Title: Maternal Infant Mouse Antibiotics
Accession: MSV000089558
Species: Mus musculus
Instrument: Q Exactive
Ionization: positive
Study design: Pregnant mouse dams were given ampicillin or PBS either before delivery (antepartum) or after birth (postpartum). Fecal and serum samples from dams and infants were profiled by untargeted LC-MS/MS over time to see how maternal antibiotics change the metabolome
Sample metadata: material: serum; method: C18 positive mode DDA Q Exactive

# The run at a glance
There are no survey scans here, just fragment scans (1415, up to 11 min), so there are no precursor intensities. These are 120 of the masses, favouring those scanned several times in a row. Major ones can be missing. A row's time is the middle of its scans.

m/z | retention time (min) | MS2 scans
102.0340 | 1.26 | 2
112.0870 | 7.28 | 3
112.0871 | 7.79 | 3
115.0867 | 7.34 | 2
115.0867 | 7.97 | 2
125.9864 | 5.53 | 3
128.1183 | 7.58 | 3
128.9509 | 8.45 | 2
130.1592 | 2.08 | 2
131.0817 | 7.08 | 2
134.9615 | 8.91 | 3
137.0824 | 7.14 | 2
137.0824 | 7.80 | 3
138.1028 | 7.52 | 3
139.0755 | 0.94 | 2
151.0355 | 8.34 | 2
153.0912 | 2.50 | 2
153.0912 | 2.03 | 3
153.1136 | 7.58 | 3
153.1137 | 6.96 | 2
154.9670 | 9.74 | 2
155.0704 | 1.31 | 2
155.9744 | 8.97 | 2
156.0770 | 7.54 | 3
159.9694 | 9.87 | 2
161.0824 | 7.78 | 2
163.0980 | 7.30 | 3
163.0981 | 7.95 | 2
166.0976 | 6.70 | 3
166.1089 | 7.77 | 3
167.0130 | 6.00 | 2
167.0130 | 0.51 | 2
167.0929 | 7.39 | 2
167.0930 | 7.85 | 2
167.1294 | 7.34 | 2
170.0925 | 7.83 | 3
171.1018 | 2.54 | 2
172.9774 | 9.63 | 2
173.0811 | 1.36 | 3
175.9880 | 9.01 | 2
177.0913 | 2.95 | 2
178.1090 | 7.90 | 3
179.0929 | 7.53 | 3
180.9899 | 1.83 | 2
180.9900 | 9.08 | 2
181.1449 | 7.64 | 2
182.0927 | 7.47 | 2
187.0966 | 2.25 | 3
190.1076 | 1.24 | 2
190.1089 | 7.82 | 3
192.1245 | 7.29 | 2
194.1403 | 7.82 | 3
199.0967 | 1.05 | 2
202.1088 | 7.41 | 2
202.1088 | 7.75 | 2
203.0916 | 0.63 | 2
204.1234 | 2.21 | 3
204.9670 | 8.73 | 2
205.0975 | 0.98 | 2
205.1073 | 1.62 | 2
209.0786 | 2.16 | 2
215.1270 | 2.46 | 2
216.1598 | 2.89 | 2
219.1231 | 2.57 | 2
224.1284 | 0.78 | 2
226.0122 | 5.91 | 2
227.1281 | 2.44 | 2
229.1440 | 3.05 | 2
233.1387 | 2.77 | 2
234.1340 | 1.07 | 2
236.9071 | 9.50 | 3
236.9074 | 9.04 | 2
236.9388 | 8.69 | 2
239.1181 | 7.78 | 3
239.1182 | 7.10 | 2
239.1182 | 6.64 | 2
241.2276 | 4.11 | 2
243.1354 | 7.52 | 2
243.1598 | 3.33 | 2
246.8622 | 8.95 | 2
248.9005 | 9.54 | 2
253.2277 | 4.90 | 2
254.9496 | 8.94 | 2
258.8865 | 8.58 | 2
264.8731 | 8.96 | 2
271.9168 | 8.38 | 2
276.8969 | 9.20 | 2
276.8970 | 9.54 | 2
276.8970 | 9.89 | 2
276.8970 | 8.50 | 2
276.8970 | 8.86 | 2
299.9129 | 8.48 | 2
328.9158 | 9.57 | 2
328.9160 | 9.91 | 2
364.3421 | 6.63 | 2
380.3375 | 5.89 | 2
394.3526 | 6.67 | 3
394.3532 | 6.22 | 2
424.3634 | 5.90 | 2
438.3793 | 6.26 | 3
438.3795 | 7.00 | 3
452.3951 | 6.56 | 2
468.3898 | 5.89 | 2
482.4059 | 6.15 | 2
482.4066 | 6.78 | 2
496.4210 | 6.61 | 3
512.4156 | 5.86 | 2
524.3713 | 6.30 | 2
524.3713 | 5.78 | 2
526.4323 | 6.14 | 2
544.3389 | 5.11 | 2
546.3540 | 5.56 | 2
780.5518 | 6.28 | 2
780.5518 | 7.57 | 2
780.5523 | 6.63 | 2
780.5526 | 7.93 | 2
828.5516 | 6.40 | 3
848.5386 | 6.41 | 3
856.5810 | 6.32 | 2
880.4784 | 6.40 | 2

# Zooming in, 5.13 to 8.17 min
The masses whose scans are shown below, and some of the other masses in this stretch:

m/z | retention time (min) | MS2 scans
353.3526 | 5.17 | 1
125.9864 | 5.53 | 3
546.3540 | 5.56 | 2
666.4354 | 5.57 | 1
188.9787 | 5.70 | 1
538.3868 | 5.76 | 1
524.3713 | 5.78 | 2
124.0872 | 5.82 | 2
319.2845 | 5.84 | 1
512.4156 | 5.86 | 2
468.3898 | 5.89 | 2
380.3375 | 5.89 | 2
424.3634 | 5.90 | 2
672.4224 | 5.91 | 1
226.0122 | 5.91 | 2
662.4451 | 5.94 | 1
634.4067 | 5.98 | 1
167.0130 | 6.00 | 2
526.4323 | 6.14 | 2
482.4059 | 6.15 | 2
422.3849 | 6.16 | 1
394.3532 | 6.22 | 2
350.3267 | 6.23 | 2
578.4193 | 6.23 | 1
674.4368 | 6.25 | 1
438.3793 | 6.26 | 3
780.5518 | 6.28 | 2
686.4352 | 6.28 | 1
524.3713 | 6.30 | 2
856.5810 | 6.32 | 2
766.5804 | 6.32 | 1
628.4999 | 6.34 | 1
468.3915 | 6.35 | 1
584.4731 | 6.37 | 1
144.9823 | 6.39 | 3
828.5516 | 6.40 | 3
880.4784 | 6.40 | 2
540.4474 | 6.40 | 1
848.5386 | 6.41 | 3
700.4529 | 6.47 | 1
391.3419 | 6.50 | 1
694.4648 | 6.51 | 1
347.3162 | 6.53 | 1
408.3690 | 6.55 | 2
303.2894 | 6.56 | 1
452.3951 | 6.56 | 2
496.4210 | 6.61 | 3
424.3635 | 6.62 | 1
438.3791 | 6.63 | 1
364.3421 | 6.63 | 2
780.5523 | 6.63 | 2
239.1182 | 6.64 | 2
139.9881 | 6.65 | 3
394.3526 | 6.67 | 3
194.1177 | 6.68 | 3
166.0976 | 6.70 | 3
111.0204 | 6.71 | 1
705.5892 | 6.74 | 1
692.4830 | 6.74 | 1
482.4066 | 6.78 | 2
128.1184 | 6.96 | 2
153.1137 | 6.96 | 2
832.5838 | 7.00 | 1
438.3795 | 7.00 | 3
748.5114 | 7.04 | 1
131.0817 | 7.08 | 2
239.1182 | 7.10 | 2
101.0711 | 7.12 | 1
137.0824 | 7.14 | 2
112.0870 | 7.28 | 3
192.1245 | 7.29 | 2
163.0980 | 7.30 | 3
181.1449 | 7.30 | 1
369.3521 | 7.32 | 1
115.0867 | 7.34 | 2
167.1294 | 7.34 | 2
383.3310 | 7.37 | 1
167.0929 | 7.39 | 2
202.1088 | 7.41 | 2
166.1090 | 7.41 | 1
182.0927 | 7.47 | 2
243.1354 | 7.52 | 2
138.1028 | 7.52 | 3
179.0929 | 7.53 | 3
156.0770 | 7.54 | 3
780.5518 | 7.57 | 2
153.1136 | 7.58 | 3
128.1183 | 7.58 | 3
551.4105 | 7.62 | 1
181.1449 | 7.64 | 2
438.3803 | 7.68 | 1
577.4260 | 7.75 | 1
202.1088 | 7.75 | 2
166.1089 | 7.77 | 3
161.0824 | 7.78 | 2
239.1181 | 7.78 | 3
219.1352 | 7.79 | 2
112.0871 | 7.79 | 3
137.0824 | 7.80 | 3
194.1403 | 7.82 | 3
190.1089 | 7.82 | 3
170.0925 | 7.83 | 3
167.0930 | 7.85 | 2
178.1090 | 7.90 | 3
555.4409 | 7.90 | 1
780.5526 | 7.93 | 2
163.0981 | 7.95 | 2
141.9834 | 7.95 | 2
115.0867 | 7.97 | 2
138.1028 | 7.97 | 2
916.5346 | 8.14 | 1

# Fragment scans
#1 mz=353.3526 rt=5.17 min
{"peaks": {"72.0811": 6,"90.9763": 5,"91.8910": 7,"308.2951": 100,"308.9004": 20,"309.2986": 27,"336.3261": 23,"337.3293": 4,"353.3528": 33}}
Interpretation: Mass differences fit NH3 to 336.3261, C2H7N to 308.2951. Tentative formulas, best first: C22H45N2O+ 0.86. The first would be C22H44N2O as [M+H]+. Assuming C22H45N2O+: fragments: 336.3261 C22H42NO+, 308.2951 C20H38NO+, 72.0811 C4H10N+. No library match.

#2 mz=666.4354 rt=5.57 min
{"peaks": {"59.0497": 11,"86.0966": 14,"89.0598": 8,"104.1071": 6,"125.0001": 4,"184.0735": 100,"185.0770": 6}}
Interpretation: A weak lead: PC 25:1;O2, C33H64NO10P, [M+H]+. Confidence 0.53.
Peak assignments: 184.0735 C5H15NO4P+ | 125.0001 C2H6O4P+ | 104.1071 C5H14NO+ | 89.0598 C4H9O2+ | 86.0966 C5H12N+ | 59.0497 C3H7O+

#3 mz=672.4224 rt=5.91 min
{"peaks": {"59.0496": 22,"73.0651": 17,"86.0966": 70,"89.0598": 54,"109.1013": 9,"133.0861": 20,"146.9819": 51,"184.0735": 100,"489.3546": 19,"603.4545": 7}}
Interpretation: Ion formula C33H64NNaO9P+; adduct and structure open. Confidence 0.90. Likely class: Glycerophospholipids. Another ion of the same compound would help confirm this.
Peak assignments: 489.3546 C28H50NaO5+ | 146.9819 C2H5NaO4P+ | 109.1013 C8H13+ | 86.0966 C5H12N+ | 73.0651 C4H9O+ | 59.0496 C3H7O+

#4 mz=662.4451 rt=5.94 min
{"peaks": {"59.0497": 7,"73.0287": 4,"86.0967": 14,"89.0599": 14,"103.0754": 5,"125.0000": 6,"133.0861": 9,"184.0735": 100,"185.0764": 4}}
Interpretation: By mass alone: 133.0861 C6H13O3+, 103.0754 C5H11O2+, 89.0599 C4H9O2+, 86.0967 C5H12N+, 59.0497 C3H7O+. Formula: undetermined. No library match.

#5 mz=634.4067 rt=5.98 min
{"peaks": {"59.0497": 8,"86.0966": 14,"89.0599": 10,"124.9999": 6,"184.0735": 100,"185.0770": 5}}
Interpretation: A weak lead: PC 24:2;O, C32H60NO9P, [M+H]+. Confidence 0.93.
Peak assignments: 184.0735 C5H15NO4P+ | 124.9999 C2H6O4P+ | 86.0966 C5H12N+ | 59.0497 C3H7O+

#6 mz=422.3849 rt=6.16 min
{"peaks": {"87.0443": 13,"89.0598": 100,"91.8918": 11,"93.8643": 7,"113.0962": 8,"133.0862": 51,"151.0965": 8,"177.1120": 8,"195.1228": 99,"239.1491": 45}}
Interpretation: Ion C23H52NO5+, likely [M+NH4]+ of C23H48O5; structure open. Confidence 0.90.
Structure candidates for C23H48O5 [M+NH4]+, most likely first: 0.48 2-[2-[2-(2-pentadecoxyethoxy)ethoxy]ethoxy]ethanol, CCCCCCCCCCCCCCCOCCOCCOCCOCCO | 0.52 not listed
Peak assignments: 195.1228 C8H19O5+ | 151.0965 C6H15O4+ | 113.0962 C7H13O+ | 87.0443 C4H7O2+

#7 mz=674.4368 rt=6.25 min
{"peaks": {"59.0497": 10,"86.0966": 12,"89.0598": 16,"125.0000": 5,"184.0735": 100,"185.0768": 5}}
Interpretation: Tentative composition C35H65NO9P+. Confidence 0.84. Likely class: Glycerophospholipids.
Peak assignments: 184.0735 C5H15NO4P+ | 125.0000 C2H6O4P+ | 86.0966 C5H12N+ | 59.0497 C3H7O+

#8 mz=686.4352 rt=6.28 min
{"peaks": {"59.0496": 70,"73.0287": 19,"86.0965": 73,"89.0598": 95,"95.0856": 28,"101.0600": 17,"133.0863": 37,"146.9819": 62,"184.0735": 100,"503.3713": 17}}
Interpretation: Tentative composition C34H66NNaO9P+. Another ion of the same compound would help confirm this. Confidence 0.53.
Peak assignments: 503.3713 C29H52NaO5+ | 146.9819 C2H5NaO4P+ | 101.0600 C5H9O2+ | 95.0856 C7H11+ | 86.0965 C5H12N+ | 73.0287 C3H5O2+ | 59.0496 C3H7O+

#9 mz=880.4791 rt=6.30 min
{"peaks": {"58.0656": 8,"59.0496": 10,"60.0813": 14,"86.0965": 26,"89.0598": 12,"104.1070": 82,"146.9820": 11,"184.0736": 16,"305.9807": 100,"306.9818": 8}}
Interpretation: By mass alone: 104.1070 C5H14NO+, 89.0598 C4H9O2+, 86.0965 C5H12N+, 60.0813 C3H10N+, 59.0496 C3H7O+, 58.0656 C3H8N+. Formula: undetermined. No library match.

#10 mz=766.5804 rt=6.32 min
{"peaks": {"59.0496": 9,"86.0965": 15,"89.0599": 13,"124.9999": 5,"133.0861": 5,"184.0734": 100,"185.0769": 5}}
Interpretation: By mass alone: 89.0599 C4H9O2+, 86.0965 C5H12N+, 59.0496 C3H7O+. Formula: undetermined. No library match.

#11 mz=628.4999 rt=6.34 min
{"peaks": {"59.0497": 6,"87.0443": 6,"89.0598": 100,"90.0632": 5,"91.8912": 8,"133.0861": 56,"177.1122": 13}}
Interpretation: Tentatively CCCCCCCCCCCCCCOCCOCCOCCOCCOCCOCCOCCOCCOCCO or a related isomer (C32H66O10, [M+NH4]+). Confidence 0.64. Likely class: Organooxygen compounds.
Peak assignments: 177.1122 C8H17O4+ | 133.0861 C6H13O3+ | 89.0598 C4H9O2+ | 87.0443 C4H7O2+ | 59.0497 C3H7O+

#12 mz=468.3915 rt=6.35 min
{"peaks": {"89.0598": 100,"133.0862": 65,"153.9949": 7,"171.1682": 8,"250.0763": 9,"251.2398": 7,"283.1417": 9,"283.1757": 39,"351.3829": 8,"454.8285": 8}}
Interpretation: Ion C24H54NO7+, likely [M+NH4]+ of C24H50O7; structure open. Confidence 0.81. Likely class: Organooxygen compounds. A better scan would help confirm this.
Structure candidates for C24H50O7 [M+NH4]+, most likely first: 0.12 Hexaethylene glycol monododecyl ether, CCCCCCCCCCCCOCCOCCOCCOCCOCCOCCO | 0.04 CCCCCCCCCCC(C)OCCOCCOCCOCCOCCOCCO (in silico) | 0.04 CCCCCCCC(CCCC)OCCOCCOCCOCCOCCOCCO | 0.80 not listed
Peak assignments: 283.1757 C12H27O7+

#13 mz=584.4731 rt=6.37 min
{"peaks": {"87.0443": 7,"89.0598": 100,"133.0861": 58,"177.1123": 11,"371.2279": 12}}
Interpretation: Tentatively CCCCCCCCCCCCCCOCCOCCOCCOCCOCCOCCOCCOCCO or a related isomer (C30H62O9, [M+NH4]+). Confidence 0.59. Likely class: Organooxygen compounds.
Peak assignments: 371.2279 C16H35O9+ | 177.1123 C8H17O4+ | 133.0861 C6H13O3+ | 89.0598 C4H9O2+ | 87.0443 C4H7O2+

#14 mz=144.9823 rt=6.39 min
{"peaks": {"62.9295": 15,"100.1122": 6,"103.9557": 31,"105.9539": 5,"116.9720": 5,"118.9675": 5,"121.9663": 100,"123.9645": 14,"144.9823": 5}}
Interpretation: Likely inorganic or metal-containing ion. Confidence 0.80.

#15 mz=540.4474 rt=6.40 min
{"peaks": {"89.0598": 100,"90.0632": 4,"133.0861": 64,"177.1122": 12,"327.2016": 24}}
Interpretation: Tentatively CCCCCCCCCCCCCCOCCOCCOCCOCCOCCOCCOCCO or a related isomer (C28H58O8, [M+NH4]+). Confidence 0.60. Likely class: Organooxygen compounds.
Peak assignments: 327.2016 C14H31O8+

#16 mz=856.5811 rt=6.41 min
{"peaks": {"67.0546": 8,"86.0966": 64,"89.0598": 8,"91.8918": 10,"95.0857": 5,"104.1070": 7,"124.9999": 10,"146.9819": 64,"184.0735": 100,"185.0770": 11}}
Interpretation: Tentative composition C48H84NNaO8P+. Confidence 0.52. Likely class: Glycerophospholipids.
Peak assignments: 146.9819 C2H5NaO4P+ | 104.1070 C5H14NO+ | 95.0857 C7H11+ | 86.0966 C5H12N+ | 67.0546 C5H7+

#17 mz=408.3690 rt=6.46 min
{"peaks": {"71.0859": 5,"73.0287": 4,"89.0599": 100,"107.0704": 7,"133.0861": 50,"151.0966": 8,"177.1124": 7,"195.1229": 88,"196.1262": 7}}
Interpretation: Tentatively 2-[2-[2-(2-tetradecoxyethoxy)ethoxy]ethoxy]ethanol, CCCCCCCCCCCCCCOCCOCCOCCOCCO or a related isomer (C22H46O5, [M+NH4]+). Confidence 0.64. Likely class: Organooxygen compounds.
Peak assignments: 195.1229 C8H19O5+ | 151.0966 C6H15O4+ | 107.0704 C4H11O3+ | 73.0287 C3H5O2+ | 71.0859 C5H11+

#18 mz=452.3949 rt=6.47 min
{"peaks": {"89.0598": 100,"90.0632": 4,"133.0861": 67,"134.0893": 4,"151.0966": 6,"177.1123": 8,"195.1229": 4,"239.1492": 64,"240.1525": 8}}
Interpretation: [M+NH4]+ of C24H50O6; probably CCCCCCCCCCCCCCOCCOCCOCCOCCOCCO or a near isomer. Confidence 0.75. Likely class: Organooxygen compounds.
Peak assignments: 239.1492 C10H23O6+ | 195.1229 C8H19O5+ | 151.0966 C6H15O4+

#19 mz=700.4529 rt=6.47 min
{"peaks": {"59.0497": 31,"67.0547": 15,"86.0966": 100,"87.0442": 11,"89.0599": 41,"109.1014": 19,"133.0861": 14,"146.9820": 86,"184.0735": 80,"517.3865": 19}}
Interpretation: Tentative composition C35H68NNaO9P+.
Peak assignments: 517.3865 C30H54NaO5+ | 146.9820 C2H5NaO4P+ | 109.1014 C8H13+ | 87.0442 C4H7O2+ | 86.0966 C5H12N+ | 67.0547 C5H7+ | 59.0497 C3H7O+

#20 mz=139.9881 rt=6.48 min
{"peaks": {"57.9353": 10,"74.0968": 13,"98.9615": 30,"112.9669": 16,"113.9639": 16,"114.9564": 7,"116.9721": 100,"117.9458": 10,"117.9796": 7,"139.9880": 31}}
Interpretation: Likely inorganic or metal-containing ion. Confidence 0.80.

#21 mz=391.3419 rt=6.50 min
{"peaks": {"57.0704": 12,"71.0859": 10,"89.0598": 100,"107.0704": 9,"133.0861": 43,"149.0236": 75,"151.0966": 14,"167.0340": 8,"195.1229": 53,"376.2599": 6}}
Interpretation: Elutes with scan 17, and the two masses fit one molecule, C22H46O5, as [M+NH4]+ there and [M+H]+ here. Tentatively 2-[2-[2-(2-tetradecoxyethoxy)ethoxy]ethoxy]ethanol, CCCCCCCCCCCCCCOCCOCCOCCOCCO or a related isomer (C22H46O5, [M+H]+). Confidence 0.65. Likely class: Organooxygen compounds.
Peak assignments: 195.1229 C8H19O5+ | 151.0966 C6H15O4+ | 107.0704 C4H11O3+ | 71.0859 C5H11+ | 57.0704 C4H9+

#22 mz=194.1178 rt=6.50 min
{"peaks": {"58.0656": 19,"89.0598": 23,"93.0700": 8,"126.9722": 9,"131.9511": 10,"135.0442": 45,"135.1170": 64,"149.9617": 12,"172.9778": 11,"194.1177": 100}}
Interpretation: Tentative composition C11H16NO2+. Confidence 0.80.
Peak assignments: 194.1177 precursor | 135.1170 C10H15+ (loss of CHNO2) | 135.0442 C8H7O2+ (loss of C3H9N) | 93.0700 C7H9+ | 58.0656 C3H8N+

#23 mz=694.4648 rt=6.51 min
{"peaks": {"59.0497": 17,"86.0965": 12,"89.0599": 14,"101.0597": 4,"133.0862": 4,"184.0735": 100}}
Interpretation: Tentative composition C35H69NO10P+. Confidence 0.58.
Peak assignments: 184.0735 C5H15NO4P+ | 101.0597 C5H9O2+ | 86.0965 C5H12N+ | 59.0497 C3H7O+

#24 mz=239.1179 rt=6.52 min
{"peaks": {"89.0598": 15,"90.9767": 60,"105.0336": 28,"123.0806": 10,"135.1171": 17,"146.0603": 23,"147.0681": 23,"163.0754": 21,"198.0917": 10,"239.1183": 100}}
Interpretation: Tentative composition C15H15N2O+. The call may need more than this one scan.

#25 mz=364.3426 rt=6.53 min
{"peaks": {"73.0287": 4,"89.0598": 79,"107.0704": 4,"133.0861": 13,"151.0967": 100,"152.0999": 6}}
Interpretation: Tentatively 2-[2-(2-tetradecoxyethoxy)ethoxy]ethanol, CCCCCCCCCCCCCCOCCOCCOCCO or a related isomer (C20H42O4, [M+NH4]+). Confidence 0.59. Likely class: Organooxygen compounds.
Peak assignments: 151.0967 C6H15O4+ | 107.0704 C4H11O3+ | 73.0287 C3H5O2+

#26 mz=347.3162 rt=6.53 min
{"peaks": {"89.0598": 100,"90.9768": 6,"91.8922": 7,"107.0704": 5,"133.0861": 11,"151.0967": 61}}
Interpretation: [M+H]+ of C20H42O4; probably 2-[2-(2-tetradecoxyethoxy)ethoxy]ethanol, CCCCCCCCCCCCCCOCCOCCOCCO or a near isomer. Confidence 0.74. Likely class: Organooxygen compounds.
Peak assignments: 151.0967 C6H15O4+ | 107.0704 C4H11O3+

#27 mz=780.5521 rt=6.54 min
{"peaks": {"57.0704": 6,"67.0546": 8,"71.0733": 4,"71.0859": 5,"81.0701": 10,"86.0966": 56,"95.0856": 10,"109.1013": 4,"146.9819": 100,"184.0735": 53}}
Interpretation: Tentative composition C44H79NO8P+. Confidence 0.69. Likely class: Glycerophospholipids.
Peak assignments: 184.0735 C5H15NO4P+ | 109.1013 C8H13+ | 95.0856 C7H11+ | 86.0966 C5H12N+ | 81.0701 C6H9+ | 71.0859 C5H11+ | 67.0546 C5H7+ | 57.0704 C4H9+

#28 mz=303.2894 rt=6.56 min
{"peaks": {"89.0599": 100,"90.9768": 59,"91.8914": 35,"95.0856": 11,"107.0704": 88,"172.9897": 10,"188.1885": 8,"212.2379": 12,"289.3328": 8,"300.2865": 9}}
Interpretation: Tentatively 2-(2-tetradecoxyethoxy)ethanol, CCCCCCCCCCCCCCOCCOCCO or a related isomer (C18H38O3, [M+H]+). Confidence 0.52.
Peak assignments: 107.0704 C4H11O3+ | 95.0856 C7H11+

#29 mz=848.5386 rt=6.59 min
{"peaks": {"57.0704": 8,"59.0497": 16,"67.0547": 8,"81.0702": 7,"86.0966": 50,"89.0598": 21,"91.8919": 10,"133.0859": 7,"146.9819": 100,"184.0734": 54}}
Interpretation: By mass alone: 133.0859 C6H13O3+, 89.0598 C4H9O2+, 86.0966 C5H12N+, 81.0702 C6H9+, 67.0547 C5H7+, 59.0497 C3H7O+, 57.0704 C4H9+. Formula: undetermined. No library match.

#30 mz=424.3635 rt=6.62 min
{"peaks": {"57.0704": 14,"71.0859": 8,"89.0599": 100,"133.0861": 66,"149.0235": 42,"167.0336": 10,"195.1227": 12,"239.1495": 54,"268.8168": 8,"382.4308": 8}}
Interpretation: [M+NH4]+ of C22H46O6; probably Laureth-5, CCCCCCCCCCCCOCCOCCOCCOCCOCCO or a near isomer. Confidence 0.78. Likely class: Organooxygen compounds.
Structure candidates for C22H46O6 [M+NH4]+, most likely first: 0.24 Laureth-5, CCCCCCCCCCCCOCCOCCOCCOCCOCCO | 0.16 CCCCCCCCCCC(C)OCCOCCOCCOCCOCCO | 0.05 CCCCCCCCCC(CC)OCCOCCOCCOCCOCCO | 0.04 CCCCCCCC(CCCC)OCCOCCOCCOCCOCCO | 0.51 not listed
Peak assignments: 239.1495 C10H23O6+ | 195.1227 C8H19O5+ | 71.0859 C5H11+ | 57.0704 C4H9+

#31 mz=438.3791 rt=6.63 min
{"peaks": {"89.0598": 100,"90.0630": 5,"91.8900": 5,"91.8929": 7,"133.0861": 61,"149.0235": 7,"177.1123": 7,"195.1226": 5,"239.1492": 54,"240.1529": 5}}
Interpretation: Ion C23H52NO6+, likely [M+NH4]+ of C23H48O6; structure open. Confidence 0.88. Likely class: Organooxygen compounds.
Structure candidates for C23H48O6 [M+NH4]+, most likely first: 0.13 2-[2-[2-[2-(2-tridecoxyethoxy)ethoxy]ethoxy]ethoxy]ethanol, CCCCCCCCCCCCCOCCOCCOCCOCCOCCO | 0.08 CCCCCCCCCCCC(C)OCCOCCOCCOCCOCCO (in silico) | 0.03 CCCCCCCC(CCCCC)OCCOCCOCCOCCOCCO | 0.76 not listed
Peak assignments: 239.1492 C10H23O6+ | 195.1226 C8H19O5+

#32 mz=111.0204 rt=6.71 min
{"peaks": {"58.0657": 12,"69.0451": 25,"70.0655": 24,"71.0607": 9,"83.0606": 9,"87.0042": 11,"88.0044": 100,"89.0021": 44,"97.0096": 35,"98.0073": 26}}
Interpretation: Formula: undetermined. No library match.

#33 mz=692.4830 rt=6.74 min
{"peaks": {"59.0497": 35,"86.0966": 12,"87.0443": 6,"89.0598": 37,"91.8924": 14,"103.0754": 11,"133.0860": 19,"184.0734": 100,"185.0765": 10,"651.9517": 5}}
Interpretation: By mass alone: 133.0860 C6H13O3+, 103.0754 C5H11O2+, 89.0598 C4H9O2+, 87.0443 C4H7O2+, 86.0966 C5H12N+, 59.0497 C3H7O+. Formula: undetermined. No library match.

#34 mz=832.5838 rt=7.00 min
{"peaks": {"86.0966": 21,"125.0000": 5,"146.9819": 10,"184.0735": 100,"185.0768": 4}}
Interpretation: Ion C48H83NO8P+, likely [M+H]+ of C48H82NO8P; structure open. Confidence 0.98. Likely class: Glycerophospholipids.
Peak assignments: 184.0735 C5H15NO4P+ | 125.0000 C2H6O4P+ | 86.0966 C5H12N+

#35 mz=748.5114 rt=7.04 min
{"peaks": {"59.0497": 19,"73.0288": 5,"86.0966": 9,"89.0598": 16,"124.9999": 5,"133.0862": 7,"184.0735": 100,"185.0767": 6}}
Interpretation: Tentative composition C39H75NO10P+.
Peak assignments: 184.0735 C5H15NO4P+ | 124.9999 C2H6O4P+ | 86.0966 C5H12N+ | 73.0288 C3H5O2+ | 59.0497 C3H7O+

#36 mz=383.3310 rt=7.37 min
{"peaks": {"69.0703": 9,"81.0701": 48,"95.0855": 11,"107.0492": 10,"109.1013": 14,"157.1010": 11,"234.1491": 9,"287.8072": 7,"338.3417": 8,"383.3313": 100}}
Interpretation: Ion formula C27H43O+; adduct and structure open. Confidence 0.94. Likely class: Steroids and steroid derivatives.
Structure candidates, most likely first: 0.07 25-epoxycholesterol, CC(CCC1OC1(C)C)C1CCC2C3CC=C4CC(O)CCC4(C)C3CCC12C as [M+H-H2O]+ | 0.05 CC(C)CCCC(C)C1CCC2C3C=CC4(OO)CC(O)CCC4(C)C3CCC12C as [M+H-2H2O]+ | 0.04 7-Oxocholesterol, CC(C)CCCC(C)C1CCC2C3C(=O)C=C4CC(O)CCC4(C)C3CCC12C as [M+H-H2O]+ | 0.84 not listed
Peak assignments: 383.3313 precursor | 157.1010 C12H13+ | 109.1013 C8H13+ | 107.0492 C7H7O+ | 95.0855 C7H11+ | 81.0701 C6H9+ | 69.0703 C5H9+

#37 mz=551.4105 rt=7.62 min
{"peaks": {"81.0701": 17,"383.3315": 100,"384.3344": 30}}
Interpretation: Tentative composition C36H55O4+. Confidence 0.74.
Peak assignments: 383.3315 C27H43O+ | 81.0701 C6H9+

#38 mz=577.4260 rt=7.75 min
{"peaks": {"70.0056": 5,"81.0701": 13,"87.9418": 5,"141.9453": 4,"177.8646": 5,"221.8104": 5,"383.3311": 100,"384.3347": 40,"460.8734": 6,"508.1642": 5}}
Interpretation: Tentative composition C38H57O4+. Confidence 0.83.
Peak assignments: 383.3311 C27H43O+ | 81.0701 C6H9+

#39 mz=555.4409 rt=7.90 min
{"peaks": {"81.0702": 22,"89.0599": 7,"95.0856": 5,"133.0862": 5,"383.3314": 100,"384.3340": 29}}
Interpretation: Tentative composition C36H59O4+. Confidence 0.80.
Structure candidates for C36H58O4 [M+H]+, most likely first: 0.13 CC(C)CCCC(C)C1CCC2C3C(=O)C=C4CC(OC(=O)CCCCCCCC=O)CCC4(C)C3CCC12C | 0.87 not listed
Peak assignments: 383.3314 C27H43O+ | 95.0856 C7H11+ | 81.0702 C6H9+

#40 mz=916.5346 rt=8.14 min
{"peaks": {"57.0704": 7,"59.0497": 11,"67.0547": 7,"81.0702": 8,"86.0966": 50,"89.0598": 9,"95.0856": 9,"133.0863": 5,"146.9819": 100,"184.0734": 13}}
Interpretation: By mass alone: 133.0863 C6H13O3+, 95.0856 C7H11+, 89.0598 C4H9O2+, 86.0966 C5H12N+, 81.0702 C6H9+, 67.0547 C5H7+, 59.0497 C3H7O+, 57.0704 C4H9+. Formula: undetermined. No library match.

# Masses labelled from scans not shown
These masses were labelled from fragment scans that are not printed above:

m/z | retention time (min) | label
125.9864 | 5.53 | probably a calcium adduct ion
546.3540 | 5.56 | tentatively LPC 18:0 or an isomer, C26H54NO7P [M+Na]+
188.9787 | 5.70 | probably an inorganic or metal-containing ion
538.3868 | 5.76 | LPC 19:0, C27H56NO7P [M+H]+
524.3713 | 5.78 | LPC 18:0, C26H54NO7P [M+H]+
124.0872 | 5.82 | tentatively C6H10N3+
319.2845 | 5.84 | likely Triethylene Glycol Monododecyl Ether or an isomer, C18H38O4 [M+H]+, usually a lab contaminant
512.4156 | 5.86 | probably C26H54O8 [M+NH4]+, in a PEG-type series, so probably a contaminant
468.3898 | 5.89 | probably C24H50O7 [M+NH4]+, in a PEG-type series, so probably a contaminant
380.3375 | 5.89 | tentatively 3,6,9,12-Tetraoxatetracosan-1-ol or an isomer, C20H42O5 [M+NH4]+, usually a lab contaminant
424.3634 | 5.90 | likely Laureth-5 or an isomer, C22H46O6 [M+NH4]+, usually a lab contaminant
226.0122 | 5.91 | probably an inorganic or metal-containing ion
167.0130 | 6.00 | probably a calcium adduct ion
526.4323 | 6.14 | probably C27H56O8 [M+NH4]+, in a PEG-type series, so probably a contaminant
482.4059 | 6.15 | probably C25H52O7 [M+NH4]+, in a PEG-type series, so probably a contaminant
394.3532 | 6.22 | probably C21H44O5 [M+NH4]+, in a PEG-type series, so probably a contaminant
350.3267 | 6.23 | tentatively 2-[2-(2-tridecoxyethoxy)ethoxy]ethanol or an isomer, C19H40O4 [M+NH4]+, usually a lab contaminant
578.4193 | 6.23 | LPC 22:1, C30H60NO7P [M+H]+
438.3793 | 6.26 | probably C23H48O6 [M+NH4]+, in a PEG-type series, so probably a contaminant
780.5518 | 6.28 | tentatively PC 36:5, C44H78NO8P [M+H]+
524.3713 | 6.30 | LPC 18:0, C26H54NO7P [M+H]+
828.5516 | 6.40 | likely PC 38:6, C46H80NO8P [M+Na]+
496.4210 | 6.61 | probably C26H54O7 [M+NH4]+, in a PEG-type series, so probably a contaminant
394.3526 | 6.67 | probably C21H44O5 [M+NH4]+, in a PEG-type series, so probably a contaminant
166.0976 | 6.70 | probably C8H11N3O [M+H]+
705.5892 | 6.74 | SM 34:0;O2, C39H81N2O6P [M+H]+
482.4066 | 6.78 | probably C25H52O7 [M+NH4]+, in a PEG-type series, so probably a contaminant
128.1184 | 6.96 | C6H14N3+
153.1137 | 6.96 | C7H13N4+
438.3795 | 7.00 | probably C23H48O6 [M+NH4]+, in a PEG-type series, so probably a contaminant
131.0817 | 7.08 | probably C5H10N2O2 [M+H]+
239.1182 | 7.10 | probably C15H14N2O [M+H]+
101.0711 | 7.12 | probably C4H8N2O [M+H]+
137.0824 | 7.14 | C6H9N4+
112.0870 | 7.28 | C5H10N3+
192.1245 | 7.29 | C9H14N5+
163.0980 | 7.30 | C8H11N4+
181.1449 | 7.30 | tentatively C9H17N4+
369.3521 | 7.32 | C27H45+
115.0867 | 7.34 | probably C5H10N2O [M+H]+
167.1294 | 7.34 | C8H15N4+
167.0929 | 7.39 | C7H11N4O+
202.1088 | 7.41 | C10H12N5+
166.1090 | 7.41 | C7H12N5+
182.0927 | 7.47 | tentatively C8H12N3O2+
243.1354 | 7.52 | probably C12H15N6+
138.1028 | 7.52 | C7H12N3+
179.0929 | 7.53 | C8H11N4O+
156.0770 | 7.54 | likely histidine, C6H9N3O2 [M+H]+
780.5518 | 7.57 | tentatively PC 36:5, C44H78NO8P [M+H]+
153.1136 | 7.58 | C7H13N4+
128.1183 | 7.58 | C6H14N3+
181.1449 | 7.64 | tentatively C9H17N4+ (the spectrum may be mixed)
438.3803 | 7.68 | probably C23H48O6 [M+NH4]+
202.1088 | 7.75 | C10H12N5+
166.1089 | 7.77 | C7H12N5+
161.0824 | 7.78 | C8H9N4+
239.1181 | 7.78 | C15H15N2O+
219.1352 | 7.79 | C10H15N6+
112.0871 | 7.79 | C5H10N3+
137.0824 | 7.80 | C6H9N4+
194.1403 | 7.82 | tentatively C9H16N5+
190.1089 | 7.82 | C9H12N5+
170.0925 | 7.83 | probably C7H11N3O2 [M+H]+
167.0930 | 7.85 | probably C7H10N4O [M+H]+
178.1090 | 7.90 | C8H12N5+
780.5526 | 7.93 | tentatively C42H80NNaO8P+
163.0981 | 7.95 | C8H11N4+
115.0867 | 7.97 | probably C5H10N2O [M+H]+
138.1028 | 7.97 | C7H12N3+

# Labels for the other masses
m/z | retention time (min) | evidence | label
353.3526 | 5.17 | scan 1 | not assigned
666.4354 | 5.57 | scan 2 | tentatively PC 25:1;O2, C33H64NO10P [M+H]+
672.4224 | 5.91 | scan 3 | probably C33H64NNaO9P+
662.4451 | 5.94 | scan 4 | not assigned
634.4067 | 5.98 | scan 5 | tentatively PC 24:2;O, C32H60NO9P [M+H]+
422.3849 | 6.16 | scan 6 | probably C23H48O5 [M+NH4]+
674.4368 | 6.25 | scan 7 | tentatively C35H65NO9P+
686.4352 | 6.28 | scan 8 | tentatively C34H66NNaO9P+
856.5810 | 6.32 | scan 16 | tentatively C48H84NNaO8P+
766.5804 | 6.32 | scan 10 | not assigned
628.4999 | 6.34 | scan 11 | tentatively CCCCCCCCCCCCCCOCCOCCOCCOCCOCCOCCOCCOCCOCCO or an isomer, C32H66O10 [M+NH4]+, usually a lab contaminant
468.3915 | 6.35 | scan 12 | probably C24H50O7 [M+NH4]+
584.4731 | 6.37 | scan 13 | tentatively CCCCCCCCCCCCCCOCCOCCOCCOCCOCCOCCOCCOCCO or an isomer, C30H62O9 [M+NH4]+, usually a lab contaminant
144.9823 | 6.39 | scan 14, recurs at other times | probably an inorganic or metal-containing ion (perhaps background, or a peak's tail)
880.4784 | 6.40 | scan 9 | not assigned
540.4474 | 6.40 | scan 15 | tentatively CCCCCCCCCCCCCCOCCOCCOCCOCCOCCOCCOCCO or an isomer, C28H58O8 [M+NH4]+, usually a lab contaminant
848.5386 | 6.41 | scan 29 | not assigned
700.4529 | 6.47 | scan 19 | tentatively C35H68NNaO9P+
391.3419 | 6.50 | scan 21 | tentatively 2-[2-[2-(2-tetradecoxyethoxy)ethoxy]ethoxy]ethanol or an isomer, C22H46O5 [M+H]+, usually a lab contaminant
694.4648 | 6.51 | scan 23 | tentatively C35H69NO10P+
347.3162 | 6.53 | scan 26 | likely 2-[2-(2-tetradecoxyethoxy)ethoxy]ethanol or an isomer, C20H42O4 [M+H]+, usually a lab contaminant
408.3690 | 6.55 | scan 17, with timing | probably [M+NH4]+ of the molecule that gives 391.3419 (C22H46O5), usually a lab contaminant
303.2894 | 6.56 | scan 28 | tentatively 2-(2-tetradecoxyethoxy)ethanol or an isomer, C18H38O3 [M+H]+, usually a lab contaminant
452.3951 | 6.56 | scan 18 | likely CCCCCCCCCCCCCCOCCOCCOCCOCCOCCO or an isomer, C24H50O6 [M+NH4]+, usually a lab contaminant
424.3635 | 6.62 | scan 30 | likely Laureth-5 or an isomer, C22H46O6 [M+NH4]+, usually a lab contaminant
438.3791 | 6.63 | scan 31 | probably C23H48O6 [M+NH4]+, in a PEG-type series, so probably a contaminant
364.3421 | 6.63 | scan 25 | tentatively 2-[2-(2-tetradecoxyethoxy)ethoxy]ethanol or an isomer, C20H42O4 [M+NH4]+, usually a lab contaminant
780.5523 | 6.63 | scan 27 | tentatively C44H79NO8P+
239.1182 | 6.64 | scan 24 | tentatively C15H15N2O+
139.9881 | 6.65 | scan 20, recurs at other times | probably an inorganic or metal-containing ion (perhaps background, or a peak's tail)
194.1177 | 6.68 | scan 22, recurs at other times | tentatively C11H16NO2+ (perhaps background, or a peak's tail)
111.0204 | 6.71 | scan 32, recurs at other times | not assigned (perhaps background, or a peak's tail)
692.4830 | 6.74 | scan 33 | not assigned
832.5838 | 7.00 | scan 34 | probably C48H82NO8P [M+H]+
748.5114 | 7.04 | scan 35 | tentatively C39H75NO10P+
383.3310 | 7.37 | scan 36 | C27H43O+
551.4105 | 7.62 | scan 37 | tentatively C36H55O4+
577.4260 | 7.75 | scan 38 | tentatively C38H57O4+
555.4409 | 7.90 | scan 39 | tentatively C36H59O4+
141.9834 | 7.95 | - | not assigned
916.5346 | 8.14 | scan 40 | not assigned

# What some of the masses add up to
- At 6.50 min, 2 masses probably come from one molecule, tentatively 2-[2-[2-(2-tetradecoxyethoxy)ethoxy]ethoxy]ethanol or an isomer (C22H46O5), usually a lab contaminant: 391.3419 [M+H]+ and 408.3690 [M+NH4]+.